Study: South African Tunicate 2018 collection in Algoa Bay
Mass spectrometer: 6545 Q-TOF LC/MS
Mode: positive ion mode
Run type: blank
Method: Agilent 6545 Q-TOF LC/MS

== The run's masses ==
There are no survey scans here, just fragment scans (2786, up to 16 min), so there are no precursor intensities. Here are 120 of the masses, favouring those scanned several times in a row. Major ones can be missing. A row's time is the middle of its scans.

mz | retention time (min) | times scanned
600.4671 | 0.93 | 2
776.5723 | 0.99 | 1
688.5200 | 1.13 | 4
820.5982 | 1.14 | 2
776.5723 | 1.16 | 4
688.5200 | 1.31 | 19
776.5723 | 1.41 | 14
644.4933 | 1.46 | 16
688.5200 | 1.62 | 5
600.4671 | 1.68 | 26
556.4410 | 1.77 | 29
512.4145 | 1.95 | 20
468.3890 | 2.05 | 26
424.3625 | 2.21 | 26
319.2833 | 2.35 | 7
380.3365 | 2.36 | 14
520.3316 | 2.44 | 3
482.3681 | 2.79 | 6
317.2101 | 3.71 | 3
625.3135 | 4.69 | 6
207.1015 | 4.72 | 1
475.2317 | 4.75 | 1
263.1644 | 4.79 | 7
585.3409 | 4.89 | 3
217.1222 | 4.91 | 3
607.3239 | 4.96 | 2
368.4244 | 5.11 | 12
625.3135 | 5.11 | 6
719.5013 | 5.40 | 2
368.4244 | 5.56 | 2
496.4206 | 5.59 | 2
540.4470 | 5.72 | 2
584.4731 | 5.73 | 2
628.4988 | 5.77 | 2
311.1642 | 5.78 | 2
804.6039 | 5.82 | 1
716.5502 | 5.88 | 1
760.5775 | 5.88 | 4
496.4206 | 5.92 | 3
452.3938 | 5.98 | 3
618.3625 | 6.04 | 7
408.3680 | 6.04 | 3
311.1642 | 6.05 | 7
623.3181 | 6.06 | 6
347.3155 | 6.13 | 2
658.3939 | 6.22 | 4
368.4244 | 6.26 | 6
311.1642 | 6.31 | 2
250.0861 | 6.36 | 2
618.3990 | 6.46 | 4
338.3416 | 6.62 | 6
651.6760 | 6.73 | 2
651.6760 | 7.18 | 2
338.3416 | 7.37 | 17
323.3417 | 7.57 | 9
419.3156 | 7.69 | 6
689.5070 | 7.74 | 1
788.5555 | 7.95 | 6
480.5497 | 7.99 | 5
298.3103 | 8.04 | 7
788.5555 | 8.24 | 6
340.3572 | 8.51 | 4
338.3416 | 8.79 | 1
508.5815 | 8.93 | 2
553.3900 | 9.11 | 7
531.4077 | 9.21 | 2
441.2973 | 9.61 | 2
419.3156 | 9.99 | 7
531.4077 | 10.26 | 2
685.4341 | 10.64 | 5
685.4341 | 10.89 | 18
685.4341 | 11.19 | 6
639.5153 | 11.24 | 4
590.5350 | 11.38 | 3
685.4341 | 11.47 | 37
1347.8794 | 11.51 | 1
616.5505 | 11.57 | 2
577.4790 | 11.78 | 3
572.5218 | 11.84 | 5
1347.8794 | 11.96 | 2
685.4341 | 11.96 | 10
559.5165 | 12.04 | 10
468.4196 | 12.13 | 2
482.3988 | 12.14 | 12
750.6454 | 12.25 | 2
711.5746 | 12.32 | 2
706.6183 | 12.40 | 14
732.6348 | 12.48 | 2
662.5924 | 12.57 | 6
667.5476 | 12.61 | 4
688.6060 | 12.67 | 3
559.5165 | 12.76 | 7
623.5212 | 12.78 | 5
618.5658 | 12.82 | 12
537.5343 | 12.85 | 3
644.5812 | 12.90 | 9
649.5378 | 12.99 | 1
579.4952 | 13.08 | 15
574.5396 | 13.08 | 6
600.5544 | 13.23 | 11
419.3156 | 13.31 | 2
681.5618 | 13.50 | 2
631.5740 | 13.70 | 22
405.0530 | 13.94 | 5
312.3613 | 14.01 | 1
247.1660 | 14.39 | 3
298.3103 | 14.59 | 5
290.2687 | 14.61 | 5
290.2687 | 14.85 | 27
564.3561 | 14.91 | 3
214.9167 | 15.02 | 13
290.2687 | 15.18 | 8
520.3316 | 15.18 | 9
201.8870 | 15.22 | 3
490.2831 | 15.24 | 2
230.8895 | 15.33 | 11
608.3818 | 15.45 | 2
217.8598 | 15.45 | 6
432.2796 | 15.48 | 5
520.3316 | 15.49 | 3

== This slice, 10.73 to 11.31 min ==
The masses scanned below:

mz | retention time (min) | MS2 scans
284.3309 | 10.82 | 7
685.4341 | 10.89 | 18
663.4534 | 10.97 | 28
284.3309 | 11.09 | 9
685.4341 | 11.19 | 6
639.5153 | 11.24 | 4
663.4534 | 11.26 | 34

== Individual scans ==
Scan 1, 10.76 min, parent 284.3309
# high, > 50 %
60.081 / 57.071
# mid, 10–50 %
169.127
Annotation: The ion is C19H42N+. Estimated probability 1.00.
Peak formulas, by exact mass:
- m/z 57.071 C4H9+
- m/z 60.081 C3H10N+

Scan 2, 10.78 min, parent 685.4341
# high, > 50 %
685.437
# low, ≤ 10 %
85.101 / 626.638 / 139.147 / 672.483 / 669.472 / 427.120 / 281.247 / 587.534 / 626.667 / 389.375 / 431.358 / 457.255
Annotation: The ion is C42H63NaO4P+. This ion alone may not settle the call.

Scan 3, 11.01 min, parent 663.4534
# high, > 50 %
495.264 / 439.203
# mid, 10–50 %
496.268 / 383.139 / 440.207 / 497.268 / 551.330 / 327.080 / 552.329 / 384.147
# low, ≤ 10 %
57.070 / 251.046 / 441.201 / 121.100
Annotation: Likely Tris(2,4-di-tert-butylphenyl)phosphate, CC(C)(C)c1ccc(OP(=O)(Oc2ccc(C(C)(C)C)cc2C(C)(C)C)Oc2ccc(C(C)(C)C)cc2C(C)(C)C)c(C(C)(C)C)c1 (C42H63O4P, [M+H]+). Estimated probability 0.81.
Peak formulas, by exact mass:
- m/z 57.070 C4H9+ from *C(C)(C)C
- m/z 251.046 C12H12O4P+
- m/z 383.139 C22H24O4P+
- m/z 384.147 C22H25O4P+•
- m/z 439.203 C26H32O4P+
- m/z 495.264 C30H40O4P+
- m/z 551.330 C34H48O4P+
Chance of each structure for C42H63O4P [M+H]+:
- Tris(2,4-di-tert-butylphenyl)phosphate, CC(C)(C)c1ccc(OP(=O)(Oc2ccc(C(C)(C)C)cc2C(C)(C)C)Oc2ccc(C(C)(C)C)cc2C(C)(C)C)c(C(C)(C)C)c1 (81%)
- none of these (19%)

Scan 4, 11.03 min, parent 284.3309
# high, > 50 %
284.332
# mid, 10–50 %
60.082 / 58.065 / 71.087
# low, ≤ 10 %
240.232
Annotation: The ion is C19H42N+. Estimated probability 1.00.
Peak formulas, by exact mass:
- m/z 58.065 C3H8N+
- m/z 60.082 C3H10N+
- m/z 284.332 precursor

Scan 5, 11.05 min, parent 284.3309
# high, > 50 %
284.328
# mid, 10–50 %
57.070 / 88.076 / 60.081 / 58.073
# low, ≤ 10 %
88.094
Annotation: Low-mass fragments fit 60.081 C3H10N+, 57.070 C4H9+. Formula: undetermined. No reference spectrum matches.

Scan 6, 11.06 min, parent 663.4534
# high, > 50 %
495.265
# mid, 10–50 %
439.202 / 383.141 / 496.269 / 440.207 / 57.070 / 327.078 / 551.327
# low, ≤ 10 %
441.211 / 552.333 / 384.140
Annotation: Likely Tris(2,4-di-tert-butylphenyl)phosphate, CC(C)(C)c1ccc(OP(=O)(Oc2ccc(C(C)(C)C)cc2C(C)(C)C)Oc2ccc(C(C)(C)C)cc2C(C)(C)C)c(C(C)(C)C)c1 (C42H63O4P, [M+H]+). Estimated probability 0.81.
Peak formulas, by exact mass:
- m/z 57.070 C4H9+ from *C(C)(C)C
- m/z 327.078 C18H16O4P+
- m/z 383.141 C22H24O4P+
- m/z 439.202 C26H32O4P+
- m/z 495.265 C30H40O4P+
- m/z 551.327 C34H48O4P+
Chance of each structure for C42H63O4P [M+H]+:
- Tris(2,4-di-tert-butylphenyl)phosphate, CC(C)(C)c1ccc(OP(=O)(Oc2ccc(C(C)(C)C)cc2C(C)(C)C)Oc2ccc(C(C)(C)C)cc2C(C)(C)C)c(C(C)(C)C)c1 (81%)
- none of these (19%)

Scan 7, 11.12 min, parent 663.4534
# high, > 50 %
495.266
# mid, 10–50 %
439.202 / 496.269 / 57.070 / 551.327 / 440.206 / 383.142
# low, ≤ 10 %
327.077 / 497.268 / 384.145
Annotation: Likely Tris(2,4-di-tert-butylphenyl)phosphate, CC(C)(C)c1ccc(OP(=O)(Oc2ccc(C(C)(C)C)cc2C(C)(C)C)Oc2ccc(C(C)(C)C)cc2C(C)(C)C)c(C(C)(C)C)c1 or a close isomer (C42H63O4P, [M+H]+). Estimated probability 0.75. Likely class: Organic phosphoric acids and derivatives.
Peak formulas, by exact mass:
- m/z 57.070 C4H9+
- m/z 327.077 C18H16O4P+
- m/z 383.142 C22H24O4P+
- m/z 439.202 C26H32O4P+
- m/z 495.266 C30H40O4P+
- m/z 551.327 C34H48O4P+
Chance of each structure for C42H63O4P [M+H]+:
- Tris(2,4-di-tert-butylphenyl)phosphate, CC(C)(C)c1ccc(OP(=O)(Oc2ccc(C(C)(C)C)cc2C(C)(C)C)Oc2ccc(C(C)(C)C)cc2C(C)(C)C)c(C(C)(C)C)c1 (41%)
- none of these (59%)

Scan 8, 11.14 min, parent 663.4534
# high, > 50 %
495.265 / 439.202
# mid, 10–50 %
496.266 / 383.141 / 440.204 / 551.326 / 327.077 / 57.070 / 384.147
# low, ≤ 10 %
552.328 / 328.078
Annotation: Likely Tris(2,4-di-tert-butylphenyl)phosphate, CC(C)(C)c1ccc(OP(=O)(Oc2ccc(C(C)(C)C)cc2C(C)(C)C)Oc2ccc(C(C)(C)C)cc2C(C)(C)C)c(C(C)(C)C)c1 (C42H63O4P, [M+H]+). Estimated probability 0.81. Likely class: Organic phosphoric acids and derivatives.
Peak formulas, by exact mass:
- m/z 57.070 C4H9+ from *C(C)(C)C
- m/z 327.077 C18H16O4P+
- m/z 383.141 C22H24O4P+
- m/z 384.147 C22H25O4P+•
- m/z 439.202 C26H32O4P+
- m/z 495.265 C30H40O4P+
- m/z 551.326 C34H48O4P+
Chance of each structure for C42H63O4P [M+H]+:
- Tris(2,4-di-tert-butylphenyl)phosphate, CC(C)(C)c1ccc(OP(=O)(Oc2ccc(C(C)(C)C)cc2C(C)(C)C)Oc2ccc(C(C)(C)C)cc2C(C)(C)C)c(C(C)(C)C)c1 (81%)
- none of these (19%)

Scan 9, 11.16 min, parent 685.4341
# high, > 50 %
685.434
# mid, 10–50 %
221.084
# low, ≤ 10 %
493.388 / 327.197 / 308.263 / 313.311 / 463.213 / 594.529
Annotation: The ion is C42H63NaO4P+. This ion alone may not settle the call.

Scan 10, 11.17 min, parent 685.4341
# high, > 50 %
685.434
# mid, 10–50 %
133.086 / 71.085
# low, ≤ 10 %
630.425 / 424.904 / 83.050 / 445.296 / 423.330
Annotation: The ion is C42H63NaO4P+. This ion alone may not settle the call.

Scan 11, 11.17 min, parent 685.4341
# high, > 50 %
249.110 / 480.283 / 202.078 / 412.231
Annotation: The ion is C42H63NaO4P+. This ion alone may not settle the call.

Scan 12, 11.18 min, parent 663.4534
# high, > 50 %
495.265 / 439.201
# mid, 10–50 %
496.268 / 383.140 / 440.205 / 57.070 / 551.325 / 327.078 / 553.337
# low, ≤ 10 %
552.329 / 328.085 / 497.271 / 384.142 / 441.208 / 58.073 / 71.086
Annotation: Likely Tris(2,4-di-tert-butylphenyl)phosphate, CC(C)(C)c1ccc(OP(=O)(Oc2ccc(C(C)(C)C)cc2C(C)(C)C)Oc2ccc(C(C)(C)C)cc2C(C)(C)C)c(C(C)(C)C)c1 (C42H63O4P, [M+H]+). Estimated probability 0.81. Likely class: Organic phosphoric acids and derivatives.
Peak formulas, by exact mass:
- m/z 57.070 C4H9+ from *C(C)(C)C
- m/z 71.086 C5H11+
- m/z 327.078 C18H16O4P+
- m/z 383.140 C22H24O4P+
- m/z 439.201 C26H32O4P+
- m/z 495.265 C30H40O4P+
Chance of each structure for C42H63O4P [M+H]+:
- Tris(2,4-di-tert-butylphenyl)phosphate, CC(C)(C)c1ccc(OP(=O)(Oc2ccc(C(C)(C)C)cc2C(C)(C)C)Oc2ccc(C(C)(C)C)cc2C(C)(C)C)c(C(C)(C)C)c1 (81%)
- none of these (19%)

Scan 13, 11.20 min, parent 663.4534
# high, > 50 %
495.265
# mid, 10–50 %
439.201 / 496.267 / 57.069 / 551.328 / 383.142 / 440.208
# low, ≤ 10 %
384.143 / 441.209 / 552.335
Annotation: Likely Tris(2,4-di-tert-butylphenyl)phosphate, CC(C)(C)c1ccc(OP(=O)(Oc2ccc(C(C)(C)C)cc2C(C)(C)C)Oc2ccc(C(C)(C)C)cc2C(C)(C)C)c(C(C)(C)C)c1 (C42H63O4P, [M+H]+). Estimated probability 0.82.
Peak formulas, by exact mass:
- m/z 57.069 C4H9+ from *C(C)(C)C
- m/z 383.142 C22H24O4P+
- m/z 439.201 C26H32O4P+
- m/z 495.265 C30H40O4P+
- m/z 551.328 C34H48O4P+
Chance of each structure for C42H63O4P [M+H]+:
- Tris(2,4-di-tert-butylphenyl)phosphate, CC(C)(C)c1ccc(OP(=O)(Oc2ccc(C(C)(C)C)cc2C(C)(C)C)Oc2ccc(C(C)(C)C)cc2C(C)(C)C)c(C(C)(C)C)c1 (82%)
- none of these (18%)

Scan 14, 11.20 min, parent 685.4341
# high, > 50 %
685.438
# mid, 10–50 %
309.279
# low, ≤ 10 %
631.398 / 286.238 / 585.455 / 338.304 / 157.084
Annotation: The ion is C42H63NaO4P+. This ion alone may not settle the call.

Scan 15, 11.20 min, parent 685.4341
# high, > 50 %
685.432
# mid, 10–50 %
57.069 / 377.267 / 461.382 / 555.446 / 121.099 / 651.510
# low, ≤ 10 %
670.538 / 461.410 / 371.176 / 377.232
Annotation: The ion is C42H63NaO4P+. This ion alone may not settle the call.

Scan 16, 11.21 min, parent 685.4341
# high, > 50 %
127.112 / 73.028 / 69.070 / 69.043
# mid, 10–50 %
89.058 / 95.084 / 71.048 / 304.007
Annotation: The ion is C42H63NaO4P+. This ion alone may not settle the call.

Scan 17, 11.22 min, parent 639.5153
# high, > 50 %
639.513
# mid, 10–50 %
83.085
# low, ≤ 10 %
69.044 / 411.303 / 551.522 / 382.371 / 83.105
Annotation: Low-mass fragments fit 83.085 C6H11+, 69.044 C3H5N2+. Formula: undetermined. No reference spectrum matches.

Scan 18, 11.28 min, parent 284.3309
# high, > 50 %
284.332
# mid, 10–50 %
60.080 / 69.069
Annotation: The ion is C19H42N+. A better scan would help confirm this. Estimated probability 0.98.
Peak formulas, by exact mass:
- m/z 60.080 C3H10N+
- m/z 69.069 C5H9+
- m/z 284.332 precursor

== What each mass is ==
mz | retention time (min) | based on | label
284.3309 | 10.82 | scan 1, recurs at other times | C19H42N+ (perhaps background, or a peak's tail)
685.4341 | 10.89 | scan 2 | probably C42H63NaO4P+
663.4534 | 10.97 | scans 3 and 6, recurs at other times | likely Tris(2,4-di-tert-butylphenyl)phosphate, C42H63O4P [M+H]+, usually a lab contaminant (perhaps background, or a peak's tail)
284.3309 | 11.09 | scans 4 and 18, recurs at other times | C19H42N+ (perhaps background, or a peak's tail)
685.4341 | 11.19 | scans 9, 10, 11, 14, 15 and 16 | probably C42H63NaO4P+
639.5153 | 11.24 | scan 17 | unassigned
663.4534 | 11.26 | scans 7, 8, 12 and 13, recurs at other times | likely Tris(2,4-di-tert-butylphenyl)phosphate or an isomer, C42H63O4P [M+H]+, usually a lab contaminant (perhaps background, or a peak's tail)